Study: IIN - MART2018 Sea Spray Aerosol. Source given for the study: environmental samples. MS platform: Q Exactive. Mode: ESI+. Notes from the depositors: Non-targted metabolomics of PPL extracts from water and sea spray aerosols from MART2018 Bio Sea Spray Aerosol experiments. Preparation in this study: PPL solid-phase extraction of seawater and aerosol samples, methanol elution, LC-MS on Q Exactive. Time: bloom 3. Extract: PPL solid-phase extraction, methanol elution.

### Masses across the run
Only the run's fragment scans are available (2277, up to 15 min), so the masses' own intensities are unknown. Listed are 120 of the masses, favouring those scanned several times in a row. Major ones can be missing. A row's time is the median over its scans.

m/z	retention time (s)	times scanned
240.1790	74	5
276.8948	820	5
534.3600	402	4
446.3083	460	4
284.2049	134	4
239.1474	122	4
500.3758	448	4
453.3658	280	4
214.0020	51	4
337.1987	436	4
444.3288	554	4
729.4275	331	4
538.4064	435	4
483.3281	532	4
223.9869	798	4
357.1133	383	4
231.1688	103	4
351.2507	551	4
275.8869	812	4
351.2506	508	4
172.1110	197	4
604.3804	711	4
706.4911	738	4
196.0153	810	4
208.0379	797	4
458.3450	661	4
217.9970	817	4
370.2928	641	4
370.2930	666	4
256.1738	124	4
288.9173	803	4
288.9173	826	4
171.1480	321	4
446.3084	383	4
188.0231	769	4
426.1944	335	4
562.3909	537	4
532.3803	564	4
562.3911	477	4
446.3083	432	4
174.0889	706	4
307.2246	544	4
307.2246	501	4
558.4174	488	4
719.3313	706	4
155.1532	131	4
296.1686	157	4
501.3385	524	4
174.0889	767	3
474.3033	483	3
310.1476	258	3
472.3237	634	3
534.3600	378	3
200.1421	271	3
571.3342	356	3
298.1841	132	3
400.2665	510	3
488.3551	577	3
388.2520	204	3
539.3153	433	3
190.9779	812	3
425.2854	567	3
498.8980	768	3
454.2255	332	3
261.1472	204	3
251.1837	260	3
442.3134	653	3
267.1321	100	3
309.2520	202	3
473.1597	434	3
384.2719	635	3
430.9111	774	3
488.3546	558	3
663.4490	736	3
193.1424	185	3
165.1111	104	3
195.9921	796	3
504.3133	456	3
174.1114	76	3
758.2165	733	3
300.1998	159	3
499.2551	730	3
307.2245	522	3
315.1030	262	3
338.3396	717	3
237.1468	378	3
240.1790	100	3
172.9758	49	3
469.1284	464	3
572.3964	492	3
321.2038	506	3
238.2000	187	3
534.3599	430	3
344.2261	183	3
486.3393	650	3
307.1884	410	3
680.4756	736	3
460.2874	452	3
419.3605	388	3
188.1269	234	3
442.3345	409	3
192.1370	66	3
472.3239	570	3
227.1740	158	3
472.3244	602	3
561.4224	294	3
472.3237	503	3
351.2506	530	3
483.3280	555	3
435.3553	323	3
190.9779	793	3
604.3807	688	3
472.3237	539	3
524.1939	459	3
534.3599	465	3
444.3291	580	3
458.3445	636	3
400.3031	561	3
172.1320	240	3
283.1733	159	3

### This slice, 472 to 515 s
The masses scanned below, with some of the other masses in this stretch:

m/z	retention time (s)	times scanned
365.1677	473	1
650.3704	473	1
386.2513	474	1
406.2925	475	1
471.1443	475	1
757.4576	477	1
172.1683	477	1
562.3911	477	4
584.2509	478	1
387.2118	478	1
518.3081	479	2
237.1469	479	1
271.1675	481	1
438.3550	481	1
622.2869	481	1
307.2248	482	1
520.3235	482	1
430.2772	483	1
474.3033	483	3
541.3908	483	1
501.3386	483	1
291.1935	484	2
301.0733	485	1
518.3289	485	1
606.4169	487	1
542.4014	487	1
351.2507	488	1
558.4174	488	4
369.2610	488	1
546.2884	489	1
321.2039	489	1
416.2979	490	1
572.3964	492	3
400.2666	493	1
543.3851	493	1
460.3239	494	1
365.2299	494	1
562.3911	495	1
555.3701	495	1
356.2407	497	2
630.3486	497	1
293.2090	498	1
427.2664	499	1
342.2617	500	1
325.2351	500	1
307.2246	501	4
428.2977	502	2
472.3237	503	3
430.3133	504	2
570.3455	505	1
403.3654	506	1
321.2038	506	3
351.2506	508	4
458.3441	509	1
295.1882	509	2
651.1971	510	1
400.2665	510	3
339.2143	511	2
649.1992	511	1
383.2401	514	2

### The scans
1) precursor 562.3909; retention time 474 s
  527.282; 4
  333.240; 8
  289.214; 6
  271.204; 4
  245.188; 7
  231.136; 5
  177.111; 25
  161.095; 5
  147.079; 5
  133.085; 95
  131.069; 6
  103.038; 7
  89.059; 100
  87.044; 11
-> Ion C29H56NO9+, likely [M+NH4]+ of C29H52O9; structure open.
Peak formulas, by exact mass: 87.044 C4H7O2+; 89.059 C4H9O2+; 103.038 C4H7O3+; 131.069 C6H11O3+; 133.085 C6H13O3+; 147.079 C10H11O+; 161.095 C11H13O+; 177.111 C8H17O4+; 231.136 C15H19O2+; 245.188 C17H25O+; 271.204 C19H27O+; 289.214 C19H29O2+

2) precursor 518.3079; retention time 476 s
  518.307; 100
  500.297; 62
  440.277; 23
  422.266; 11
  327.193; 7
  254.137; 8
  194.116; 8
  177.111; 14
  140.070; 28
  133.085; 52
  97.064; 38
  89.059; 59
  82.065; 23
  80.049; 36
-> The ion is C29H44NO7+.
Peak formulas, by exact mass: 80.049 C5H6N+; 82.065 C5H8N+; 97.064 C6H9O+; 140.070 C7H10NO2+; 194.116 C11H16NO2+; 254.137 C13H20NO4+; 327.193 C21H27O3+; 422.266 C27H36NO3+; 440.277 C27H38NO4+; 500.297 C29H42NO6+; 518.307 C29H44NO7+ precursor

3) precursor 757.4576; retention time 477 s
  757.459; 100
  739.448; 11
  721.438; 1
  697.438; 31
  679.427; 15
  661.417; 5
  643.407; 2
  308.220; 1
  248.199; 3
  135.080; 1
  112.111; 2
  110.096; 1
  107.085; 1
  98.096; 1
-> Ion C42H65N2O10+, likely [M+H]+ of C42H64N2O10; structure open.
Ranked candidates for C42H64N2O10 [M+H]+: CNCCNCC1(O)C2OC(=O)C=C2C2C(CC3(O)C2(C)CCC2C3(O)CC3CC(C(C)C4CCCC4)CCC4C(O)CCC2(C=O)C34OC(C)=O)C1O (in silico): 5%; CNCCNCC1(O)C2OC(=O)C=C2C2C(CC3(OC(C)=O)C2(C)CCC2C3(O)CC3CC(C(C)C4CCCC4)CCC4C(O)CCC2(C=O)C34O)C1O (in silico): 3%; CNCCNCC1(O)C2OC(=O)C=C2C2C(CC3(O)C2(C)CCC2C3(O)CC3CC(C(C)C4CCCC4)CCC4C(OC(C)=O)CCC2(C=O)C34O)C1O (in silico): 3%; not listed: 89%
Peak formulas, by exact mass: 98.096 C6H12N+; 112.111 C7H14N+; 248.199 C16H26NO+; 643.407 C40H55N2O5+; 661.417 C40H57N2O6+; 679.427 C40H59N2O7+; 697.438 C40H61N2O8+; 721.438 C42H61N2O8+; 739.448 C42H63N2O9+; 757.459 C42H65N2O10+ precursor

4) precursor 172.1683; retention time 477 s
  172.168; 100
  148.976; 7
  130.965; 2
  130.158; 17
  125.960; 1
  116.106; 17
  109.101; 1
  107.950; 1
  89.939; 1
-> Ion C10H22NO+, likely [M+H]+ of C10H21NO; structure open. Likely class: Carboxylic acids and derivatives.
Ranked candidates for C10H21NO [M+H]+: N,N-Dibutylacetamide, CCCCN(CCCC)C(C)=O: 17%; not listed: 83%
Peak formulas, by exact mass: 116.106 C6H14NO+; 130.158 C8H20N+; 172.168 C10H22NO+ precursor

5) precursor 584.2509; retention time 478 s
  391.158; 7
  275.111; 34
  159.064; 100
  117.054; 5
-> Best ion formula, uncertain: C24H42NO15+.
Peak formulas, by exact mass: 117.054 C5H9O3+; 159.064 C7H11O4+; 275.111 C12H19O7+; 391.158 C17H27O10+

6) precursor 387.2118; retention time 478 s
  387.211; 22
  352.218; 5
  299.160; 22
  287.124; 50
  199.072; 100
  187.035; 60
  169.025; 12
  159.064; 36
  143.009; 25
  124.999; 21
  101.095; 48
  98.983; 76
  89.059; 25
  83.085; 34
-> Ion C16H36O8P+, likely [M+H]+ of C16H35O8P; structure open.
Ranked candidates for C16H35O8P [M+H]+: CCCCOCCOP(=O)(OCCOCCO)OCCOCCCC (in silico): 21%; not listed: 79%
Peak formulas, by exact mass: 83.085 C6H11+; 89.059 C4H9O2+; 98.983 H4O4P+; 101.095 C6H13O+; 124.999 C2H6O4P+; 143.009 C2H8O5P+; 159.064 C7H11O4+; 169.025 C4H10O5P+; 187.035 C4H12O6P+; 199.072 C6H16O5P+; 287.124 C10H24O7P+; 299.160 C12H28O6P+; 387.211 C16H36O8P+ precursor

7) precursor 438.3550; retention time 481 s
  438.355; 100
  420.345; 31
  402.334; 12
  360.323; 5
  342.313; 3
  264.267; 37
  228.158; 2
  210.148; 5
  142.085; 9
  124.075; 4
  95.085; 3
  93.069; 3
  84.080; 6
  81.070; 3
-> The ion is C26H48NO4+.
Peak formulas, by exact mass: 81.070 C6H9+; 84.080 C5H10N+; 93.069 C7H9+; 95.085 C7H11+; 124.075 C7H10NO+; 142.085 C7H12NO2+; 210.148 C12H20NO2+; 228.158 C12H22NO3+; 264.267 C18H34N+; 342.313 C24H40N+; 360.323 C24H42NO+; 402.334 C26H44NO2+; 420.345 C26H46NO3+; 438.355 C26H48NO4+ precursor

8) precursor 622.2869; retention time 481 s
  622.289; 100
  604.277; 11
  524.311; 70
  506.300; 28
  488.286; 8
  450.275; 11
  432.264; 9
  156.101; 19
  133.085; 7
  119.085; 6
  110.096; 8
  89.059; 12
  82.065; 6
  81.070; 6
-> Losses from the precursor: H2O to 604.277, H3PO4 to 524.311. Small ions: 156.101 C8H14NO2+, 133.085 C6H13O3+, 119.085 C9H11+, 110.096 C7H12N+, 89.059 C4H9O2+, 82.065 C5H8N+, 81.070 C6H9+. Possible markers: 89.059 (polyethylene glycol unit). Tentative formulas, best first: C33H46NNaO7P+, score 0.21. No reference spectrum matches.

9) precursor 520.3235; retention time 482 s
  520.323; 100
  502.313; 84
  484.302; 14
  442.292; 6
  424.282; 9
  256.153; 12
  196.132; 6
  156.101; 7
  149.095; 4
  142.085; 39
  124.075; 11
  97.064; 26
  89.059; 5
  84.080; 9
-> The ion is C29H46NO7+.
Peak formulas, by exact mass: 84.080 C5H10N+; 97.064 C6H9O+; 124.075 C7H10NO+; 142.085 C7H12NO2+; 149.095 C10H13O+; 156.101 C8H14NO2+; 196.132 C11H18NO2+; 256.153 C13H22NO4+; 424.282 C27H38NO3+; 442.292 C27H40NO4+; 484.302 C29H42NO5+; 502.313 C29H44NO6+; 520.323 C29H46NO7+ precursor

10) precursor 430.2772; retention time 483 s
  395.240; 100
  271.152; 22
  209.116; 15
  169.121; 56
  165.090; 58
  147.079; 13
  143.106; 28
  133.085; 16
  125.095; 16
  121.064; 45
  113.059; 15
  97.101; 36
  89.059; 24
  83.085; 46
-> Ion C22H40NO7+, likely [M+NH4]+ of C22H36O7; structure open.
Peak formulas, by exact mass: 83.085 C6H11+; 89.059 C4H9O2+; 97.101 C7H13+; 113.059 C6H9O2+; 121.064 C8H9O+; 125.095 C8H13O+; 133.085 C6H13O3+; 143.106 C8H15O2+; 147.079 C10H11O+; 165.090 C10H13O2+; 169.121 C10H17O2+; 209.116 C12H17O3+; 271.152 C14H23O5+; 395.240 C22H35O6+

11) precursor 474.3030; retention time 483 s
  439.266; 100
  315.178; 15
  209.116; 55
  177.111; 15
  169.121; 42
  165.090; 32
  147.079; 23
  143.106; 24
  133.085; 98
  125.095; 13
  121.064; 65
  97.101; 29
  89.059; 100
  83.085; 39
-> Ion C24H44NO8+, likely [M+NH4]+ of C24H40O8; structure open.
Peak formulas, by exact mass: 83.085 C6H11+; 89.059 C4H9O2+; 97.101 C7H13+; 121.064 C8H9O+; 125.095 C8H13O+; 133.085 C6H13O3+; 143.106 C8H15O2+; 147.079 C10H11O+; 165.090 C10H13O2+; 169.121 C10H17O2+; 177.111 C8H17O4+; 209.116 C12H17O3+; 315.178 C16H27O6+; 439.266 C24H39O7+

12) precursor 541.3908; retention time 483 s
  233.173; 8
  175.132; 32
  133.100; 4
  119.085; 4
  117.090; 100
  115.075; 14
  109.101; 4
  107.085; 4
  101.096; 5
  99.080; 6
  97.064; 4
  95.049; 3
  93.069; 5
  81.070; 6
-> Tentatively PPG (9), CC(O)COC(C)COC(C)COC(C)COC(C)COC(C)COC(C)COC(C)COC(C)CO (C27H56O10, [M+H]+). Likely class: Organooxygen compounds.
Ranked candidates for C27H56O10 [M+H]+: PPG (9), CC(O)COC(C)COC(C)COC(C)COC(C)COC(C)COC(C)COC(C)COC(C)CO: 64%; not listed: 36%
Peak formulas, by exact mass: 81.070 C6H9+; 93.069 C7H9+; 97.064 C6H9O+; 99.080 C6H11O+; 101.096 C6H13O+; 115.075 C6H11O2+; 117.090 C6H13O2+; 175.132 C9H19O3+; 233.173 C12H25O4+

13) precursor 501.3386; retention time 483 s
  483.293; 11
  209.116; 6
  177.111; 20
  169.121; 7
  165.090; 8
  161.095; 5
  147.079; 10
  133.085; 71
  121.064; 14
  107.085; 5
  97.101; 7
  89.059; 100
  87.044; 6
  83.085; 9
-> Ion C27H49O8+, likely [M+H]+ of C27H48O8; structure open.
Peak formulas, by exact mass: 83.085 C6H11+; 87.044 C4H7O2+; 97.101 C7H13+; 107.085 C8H11+; 121.064 C8H9O+; 147.079 C10H11O+; 161.095 C11H13O+; 165.090 C10H13O2+; 169.121 C10H17O2+; 209.116 C12H17O3+

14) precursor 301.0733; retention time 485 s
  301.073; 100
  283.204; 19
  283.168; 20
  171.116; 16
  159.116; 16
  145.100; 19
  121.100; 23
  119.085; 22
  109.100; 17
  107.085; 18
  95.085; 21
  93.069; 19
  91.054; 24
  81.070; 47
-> Best ion formula, uncertain: C18H15NaOP+. This ion alone may not settle the call.

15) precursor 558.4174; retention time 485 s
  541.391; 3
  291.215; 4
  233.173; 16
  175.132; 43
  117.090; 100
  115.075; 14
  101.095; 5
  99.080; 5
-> Elutes with scan 12, and together they fit one molecule, C27H56O10, as [M+H]+ there and [M+NH4]+ here. Tentatively PPG (9), CC(O)COC(C)COC(C)COC(C)COC(C)COC(C)COC(C)COC(C)COC(C)CO (C27H56O10, [M+NH4]+).
Ranked candidates for C27H56O10 [M+NH4]+: PPG (9), CC(O)COC(C)COC(C)COC(C)COC(C)COC(C)COC(C)COC(C)COC(C)CO: 67%; not listed: 33%
Peak formulas, by exact mass: 99.080 C6H11O+; 101.095 C6H13O+; 115.075 C6H11O2+; 117.090 C6H13O2+; 175.132 C9H19O3+; 233.173 C12H25O4+

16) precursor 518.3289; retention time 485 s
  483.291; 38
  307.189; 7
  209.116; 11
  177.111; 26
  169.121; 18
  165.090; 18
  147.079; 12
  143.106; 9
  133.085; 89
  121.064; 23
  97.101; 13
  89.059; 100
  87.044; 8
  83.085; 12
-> Ion C26H48NO9+, likely [M+NH4]+ of C26H44O9; structure open.
Peak formulas, by exact mass: 83.085 C6H11+; 87.044 C4H7O2+; 89.059 C4H9O2+; 97.101 C7H13+; 121.064 C8H9O+; 133.085 C6H13O3+; 143.106 C8H15O2+; 147.079 C10H11O+; 165.090 C10H13O2+; 169.121 C10H17O2+; 177.111 C8H17O4+; 209.116 C12H17O3+; 483.291 C26H43O8+

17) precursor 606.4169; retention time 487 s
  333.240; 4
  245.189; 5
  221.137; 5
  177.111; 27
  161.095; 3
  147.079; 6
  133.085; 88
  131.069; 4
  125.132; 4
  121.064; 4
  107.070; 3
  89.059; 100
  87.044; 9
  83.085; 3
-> Ion C31H60NO10+, likely [M+NH4]+ of C31H56O10; structure open.
Peak formulas, by exact mass: 87.044 C4H7O2+; 89.059 C4H9O2+; 133.085 C6H13O3+; 147.079 C10H11O+; 177.111 C8H17O4+; 221.137 C10H21O5+; 245.189 C17H25O+

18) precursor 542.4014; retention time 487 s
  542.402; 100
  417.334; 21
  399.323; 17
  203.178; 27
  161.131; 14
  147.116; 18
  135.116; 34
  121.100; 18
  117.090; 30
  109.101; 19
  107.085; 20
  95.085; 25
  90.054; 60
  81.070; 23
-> Ion C30H56NO7+, likely [M+H]+ of C30H55NO7; structure open.
Peak formulas, by exact mass: 81.070 C6H9+; 90.054 C3H8NO2+; 95.085 C7H11+; 107.085 C8H11+; 109.101 C8H13+; 117.090 C6H13O2+; 121.100 C9H13+; 135.116 C10H15+; 147.116 C11H15+; 161.131 C12H17+; 203.178 C15H23+; 399.323 C27H43O2+; 417.334 C27H45O3+; 542.402 C30H56NO7+ precursor

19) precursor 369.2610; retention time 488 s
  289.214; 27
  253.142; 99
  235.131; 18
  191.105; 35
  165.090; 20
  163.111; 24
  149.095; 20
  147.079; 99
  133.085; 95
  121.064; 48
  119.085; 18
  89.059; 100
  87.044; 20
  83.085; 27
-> Ion C21H37O5+, likely [M+H]+ of C21H36O5; structure open.
Peak formulas, by exact mass: 83.085 C6H11+; 87.044 C4H7O2+; 119.085 C9H11+; 121.064 C8H9O+; 147.079 C10H11O+; 149.095 C10H13O+; 163.111 C11H15O+; 165.090 C10H13O2+; 191.105 C12H15O2+; 253.142 C14H21O4+; 289.214 C19H29O2+

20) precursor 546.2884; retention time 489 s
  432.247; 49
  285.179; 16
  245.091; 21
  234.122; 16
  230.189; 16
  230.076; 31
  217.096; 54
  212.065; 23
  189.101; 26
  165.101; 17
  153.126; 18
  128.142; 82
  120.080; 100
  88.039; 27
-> Ion C27H40N5O7+, likely [M+H]+ of C27H39N5O7; structure open.
Peak formulas, by exact mass: 88.039 C3H6NO2+; 120.080 C8H10N+; 128.142 C8H18N+; 153.126 C10H17O+; 165.101 C9H13N2O+; 189.101 C11H13N2O+; 212.065 C8H10N3O4+; 217.096 C12H13N2O2+; 230.076 C8H12N3O5+; 230.189 C16H24N+; 234.122 C12H16N3O2+; 245.091 C13H13N2O3+; 285.179 C14H25N2O4+; 432.247 C23H34N3O5+

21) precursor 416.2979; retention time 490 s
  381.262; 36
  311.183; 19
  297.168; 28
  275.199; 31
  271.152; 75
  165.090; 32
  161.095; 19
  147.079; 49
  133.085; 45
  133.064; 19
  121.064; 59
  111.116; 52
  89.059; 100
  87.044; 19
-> Ion C22H42NO6+, likely [M+NH4]+ of C22H38O6; structure open.
Peak formulas, by exact mass: 87.044 C4H7O2+; 111.116 C8H15+; 121.064 C8H9O+; 133.064 C9H9O+; 147.079 C10H11O+; 161.095 C11H13O+; 165.090 C10H13O2+; 271.152 C14H23O5+; 381.262 C22H37O5+

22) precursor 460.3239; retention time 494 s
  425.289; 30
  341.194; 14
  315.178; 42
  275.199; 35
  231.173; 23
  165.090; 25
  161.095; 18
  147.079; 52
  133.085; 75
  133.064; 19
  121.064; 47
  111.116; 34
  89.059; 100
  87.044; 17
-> Ion C24H46NO7+, likely [M+NH4]+ of C24H42O7; structure open.
Peak formulas, by exact mass: 87.044 C4H7O2+; 111.116 C8H15+; 121.064 C8H9O+; 133.064 C9H9O+; 147.079 C10H11O+; 161.095 C11H13O+; 165.090 C10H13O2+; 231.173 C16H23O+; 315.178 C16H27O6+

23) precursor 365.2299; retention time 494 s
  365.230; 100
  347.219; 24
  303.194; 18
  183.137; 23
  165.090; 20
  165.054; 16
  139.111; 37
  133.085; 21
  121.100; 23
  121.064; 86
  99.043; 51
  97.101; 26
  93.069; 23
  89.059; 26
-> The ion is C21H33O5+.
Peak formulas, by exact mass: 93.069 C7H9+; 97.101 C7H13+; 99.043 C5H7O2+; 121.064 C8H9O+; 121.100 C9H13+; 139.111 C9H15O+; 165.054 C9H9O3+; 165.090 C10H13O2+; 183.137 C11H19O2+; 303.194 C19H27O3+; 347.219 C21H31O4+; 365.230 C21H33O5+ precursor

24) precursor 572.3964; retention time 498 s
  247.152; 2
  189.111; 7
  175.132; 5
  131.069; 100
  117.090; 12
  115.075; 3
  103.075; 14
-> Ion C27H58NO11+, likely [M+NH4]+ of C27H54O11; structure open. Likely class: Organooxygen compounds.
Ranked candidates for C27H54O11 [M+NH4]+: CC(O)COC(C)COC(C)COC(C)COC(C)COC(C)COC(C)COC(C)COC(C)C(=O)O (in silico): 21%; CC(O)COC(C)COC(C)COC(C)C(=O)OC(C)COC(C)COC(C)COC(C)COC(C)CO: 6%; CC(O)COC(C)COC(C)COC(C)COC(C)COC(C)COC(C)COC(C)COCCC(=O)O: 4%; not listed: 69%
Peak formulas, by exact mass: 103.075 C5H11O2+; 117.090 C6H13O2+; 131.069 C6H11O3+; 175.132 C9H19O3+; 189.111 C9H17O4+

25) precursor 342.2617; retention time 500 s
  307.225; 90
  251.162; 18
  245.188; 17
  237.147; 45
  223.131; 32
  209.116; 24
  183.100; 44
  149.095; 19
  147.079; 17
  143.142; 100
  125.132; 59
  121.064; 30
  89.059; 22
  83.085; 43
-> Ion C19H36NO4+, likely [M+NH4]+ of C19H32O4; structure open.
Peak formulas, by exact mass: 83.085 C6H11+; 121.064 C8H9O+; 125.132 C9H17+; 143.142 C9H19O+; 147.079 C10H11O+; 149.095 C10H13O+; 183.100 C10H15O3+; 245.188 C17H25O+; 307.225 C19H31O3+

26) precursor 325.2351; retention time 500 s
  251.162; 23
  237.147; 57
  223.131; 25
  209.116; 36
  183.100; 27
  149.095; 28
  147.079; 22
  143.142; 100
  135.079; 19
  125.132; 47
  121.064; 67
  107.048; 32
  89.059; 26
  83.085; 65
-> Appears at about the same time as scan 25, and together they fit one molecule, C19H32O4, as [M+NH4]+ there and [M+H]+ here. The ion is then C19H33O4+.
Peak formulas, by exact mass: 83.085 C6H11+; 107.048 C7H7O+; 121.064 C8H9O+; 125.132 C9H17+; 135.079 C9H11O+; 143.142 C9H19O+; 147.079 C10H11O+; 149.095 C10H13O+; 183.100 C10H15O3+; 209.116 C12H17O3+; 223.131 C13H19O3+; 237.147 C14H21O3+; 251.162 C15H23O3+

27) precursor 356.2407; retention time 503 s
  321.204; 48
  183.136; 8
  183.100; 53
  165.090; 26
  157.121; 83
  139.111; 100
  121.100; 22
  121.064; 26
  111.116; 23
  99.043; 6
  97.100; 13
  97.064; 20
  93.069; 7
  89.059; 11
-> The ion is C19H34NO5+.
Peak formulas, by exact mass: 93.069 C7H9+; 97.064 C6H9O+; 97.100 C7H13+; 99.043 C5H7O2+; 111.116 C8H15+; 121.064 C8H9O+; 121.100 C9H13+; 139.111 C9H15O+; 157.121 C9H17O2+; 165.090 C10H13O2+; 183.100 C10H15O3+; 183.136 C11H19O2+; 321.204 C19H29O4+

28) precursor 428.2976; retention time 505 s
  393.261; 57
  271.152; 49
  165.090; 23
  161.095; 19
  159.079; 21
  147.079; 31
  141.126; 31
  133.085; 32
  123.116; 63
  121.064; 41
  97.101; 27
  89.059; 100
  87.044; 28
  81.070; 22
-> Ion C23H42NO6+, likely [M+NH4]+ of C23H38O6; structure open.
Peak formulas, by exact mass: 81.070 C6H9+; 87.044 C4H7O2+; 97.101 C7H13+; 121.064 C8H9O+; 123.116 C9H15+; 141.126 C9H17O+; 147.079 C10H11O+; 159.079 C11H11O+; 161.095 C11H13O+; 165.090 C10H13O2+; 271.152 C14H23O5+; 393.261 C23H37O5+

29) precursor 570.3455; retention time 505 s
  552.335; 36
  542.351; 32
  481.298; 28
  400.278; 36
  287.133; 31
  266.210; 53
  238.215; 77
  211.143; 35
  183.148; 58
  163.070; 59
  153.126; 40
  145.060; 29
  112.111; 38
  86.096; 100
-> Ion C27H48N5O8+, likely [M+H]+ of C27H47N5O8; structure open.
Peak formulas, by exact mass: 86.096 C5H12N+; 112.111 C7H14N+; 145.060 C5H9N2O3+; 153.126 C10H17O+; 163.070 C5H11N2O4+; 183.148 C10H19N2O+; 211.143 C11H19N2O2+; 238.215 C15H28NO+; 266.210 C16H28NO2+; 287.133 C11H19N4O5+; 400.278 C20H38N3O5+; 481.298 C24H41N4O6+; 542.351 C26H48N5O7+; 552.335 C27H46N5O7+

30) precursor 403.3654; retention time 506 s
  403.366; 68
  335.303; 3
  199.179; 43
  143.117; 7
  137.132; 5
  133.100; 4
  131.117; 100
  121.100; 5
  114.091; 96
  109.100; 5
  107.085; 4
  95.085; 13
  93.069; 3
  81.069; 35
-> Ion C26H47N2O+, likely [M+H]+ of C26H46N2O; structure open. Likely class: Prenol lipids.
Ranked candidates for C26H46N2O [M+H]+: CC(=O)NCCCCN(CC=C(C)C)CC=C(C)CCC=C(C)CCC=C(C)C (in silico): 16%; not listed: 84%
Peak formulas, by exact mass: 81.069 C6H9+; 95.085 C7H11+; 109.100 C8H13+; 114.091 C6H12NO+; 121.100 C9H13+; 131.117 C6H15N2O+; 137.132 C10H17+; 143.117 C7H15N2O+; 199.179 C11H23N2O+; 403.366 C26H47N2O+ precursor

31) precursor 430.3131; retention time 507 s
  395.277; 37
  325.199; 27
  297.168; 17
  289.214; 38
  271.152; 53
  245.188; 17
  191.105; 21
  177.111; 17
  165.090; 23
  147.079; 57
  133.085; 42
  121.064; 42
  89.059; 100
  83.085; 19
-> Ion C23H44NO6+, likely [M+NH4]+ of C23H40O6; structure open.
Peak formulas, by exact mass: 83.085 C6H11+; 121.064 C8H9O+; 147.079 C10H11O+; 165.090 C10H13O2+; 191.105 C12H15O2+; 271.152 C14H23O5+; 395.277 C23H39O5+

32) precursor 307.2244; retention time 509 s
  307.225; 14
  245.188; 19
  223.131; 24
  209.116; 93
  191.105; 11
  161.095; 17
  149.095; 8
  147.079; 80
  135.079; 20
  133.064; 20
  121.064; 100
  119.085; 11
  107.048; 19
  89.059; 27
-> Comes out with scan 25, and together they fit one molecule, C19H32O4, as [M+NH4]+ there and [M+H-H2O]+ here. The ion is then C19H31O3+.
Peak formulas, by exact mass: 107.048 C7H7O+; 119.085 C9H11+; 121.064 C8H9O+; 133.064 C9H9O+; 135.079 C9H11O+; 147.079 C10H11O+; 149.095 C10H13O+; 161.095 C11H13O+; 191.105 C12H15O2+; 209.116 C12H17O3+; 223.131 C13H19O3+; 245.188 C17H25O+; 307.225 C19H31O3+ precursor

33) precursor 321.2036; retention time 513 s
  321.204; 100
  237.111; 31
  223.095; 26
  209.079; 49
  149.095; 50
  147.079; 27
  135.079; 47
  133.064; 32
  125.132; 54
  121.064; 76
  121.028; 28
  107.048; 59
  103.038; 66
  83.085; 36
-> The ion is C19H29O4+.
Peak formulas, by exact mass: 83.085 C6H11+; 103.038 C4H7O3+; 107.048 C7H7O+; 121.028 C7H5O2+; 121.064 C8H9O+; 125.132 C9H17+; 133.064 C9H9O+; 135.079 C9H11O+; 147.079 C10H11O+; 149.095 C10H13O+; 209.079 C11H13O4+; 223.095 C12H15O4+; 237.111 C13H17O4+; 321.204 C19H29O4+ precursor

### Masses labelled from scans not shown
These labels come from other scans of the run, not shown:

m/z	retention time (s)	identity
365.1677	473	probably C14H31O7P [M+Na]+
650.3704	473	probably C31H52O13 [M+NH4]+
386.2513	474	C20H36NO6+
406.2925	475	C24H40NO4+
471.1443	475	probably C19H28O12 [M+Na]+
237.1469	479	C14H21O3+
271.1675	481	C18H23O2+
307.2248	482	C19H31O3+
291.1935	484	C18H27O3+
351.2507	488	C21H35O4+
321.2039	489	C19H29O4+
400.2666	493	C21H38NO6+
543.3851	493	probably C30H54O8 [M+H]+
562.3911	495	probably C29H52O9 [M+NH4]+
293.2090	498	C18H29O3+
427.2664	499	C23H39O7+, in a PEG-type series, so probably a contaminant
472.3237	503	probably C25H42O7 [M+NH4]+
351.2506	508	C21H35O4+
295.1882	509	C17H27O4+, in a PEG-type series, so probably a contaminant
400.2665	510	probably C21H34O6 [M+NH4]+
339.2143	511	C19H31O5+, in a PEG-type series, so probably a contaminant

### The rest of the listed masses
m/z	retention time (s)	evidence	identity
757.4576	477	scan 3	probably C42H64N2O10 [M+H]+
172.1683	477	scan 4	probably C10H21NO [M+H]+
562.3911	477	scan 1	probably C29H52O9 [M+NH4]+
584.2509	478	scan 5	tentatively C24H42NO15+
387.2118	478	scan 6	probably C16H35O8P [M+H]+
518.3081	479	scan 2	C29H44NO7+
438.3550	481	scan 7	C26H48NO4+
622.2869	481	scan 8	no label
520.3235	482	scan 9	C29H46NO7+
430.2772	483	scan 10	probably C22H36O7 [M+NH4]+
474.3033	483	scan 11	probably C24H40O8 [M+NH4]+
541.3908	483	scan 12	tentatively PPG (9), C27H56O10 [M+H]+, usually a lab contaminant
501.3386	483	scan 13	probably C27H48O8 [M+H]+
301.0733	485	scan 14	tentatively C18H15NaOP+
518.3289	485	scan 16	probably C26H44O9 [M+NH4]+
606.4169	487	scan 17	probably C31H56O10 [M+NH4]+
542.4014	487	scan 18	probably C30H55NO7 [M+H]+
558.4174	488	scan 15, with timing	probably [M+NH4]+ of the molecule that gives 541.3908 (tentatively PPG (9)), usually a lab contaminant
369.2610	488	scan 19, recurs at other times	probably C21H36O5 [M+H]+ (perhaps background, or a peak's tail)
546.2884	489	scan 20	probably C27H39N5O7 [M+H]+
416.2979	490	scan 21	probably C22H38O6 [M+NH4]+
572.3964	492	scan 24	probably C27H54O11 [M+NH4]+
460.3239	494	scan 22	probably C24H42O7 [M+NH4]+
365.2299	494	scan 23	C21H33O5+
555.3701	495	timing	probably [M+H]+ of the molecule that gives 572.3964 (C27H54O11)
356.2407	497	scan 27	C19H34NO5+
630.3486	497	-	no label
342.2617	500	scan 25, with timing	probably [M+NH4]+ of the molecule that gives 325.2351 (C19H32O4)
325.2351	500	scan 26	probably C19H32O4 [M+H]+
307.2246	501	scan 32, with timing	probably [M+H-H2O]+ of the molecule that gives 325.2351 (C19H32O4)
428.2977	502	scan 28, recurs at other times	probably C23H38O6 [M+NH4]+ (perhaps background, or a peak's tail)
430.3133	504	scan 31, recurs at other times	probably C23H40O6 [M+NH4]+ (perhaps background, or a peak's tail)
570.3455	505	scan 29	probably C27H47N5O8 [M+H]+
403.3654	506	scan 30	probably C26H46N2O [M+H]+
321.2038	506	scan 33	C19H29O4+
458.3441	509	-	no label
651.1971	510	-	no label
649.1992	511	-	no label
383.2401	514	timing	probably [M+H]+ of the molecule that gives 400.2665 (C21H34O6)

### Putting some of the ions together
- At 483 s, 2 masses probably come from one molecule, tentatively PPG (9) (C27H56O10), usually a lab contaminant: 541.3908 [M+H]+ and 558.4174 [M+NH4]+.
- At 492 s, 2 masses probably come from one molecule, C27H54O11: 572.3964 [M+NH4]+ and 555.3701 [M+H]+.
- At 500 s, 3 masses probably come from one molecule, C19H32O4: 325.2351 [M+H]+, 342.2617 [M+NH4]+ and 307.2246 [M+H-H2O]+.
- At 510 s, 2 masses probably come from one molecule, C21H34O6: 400.2665 [M+NH4]+ and 383.2401 [M+H]+.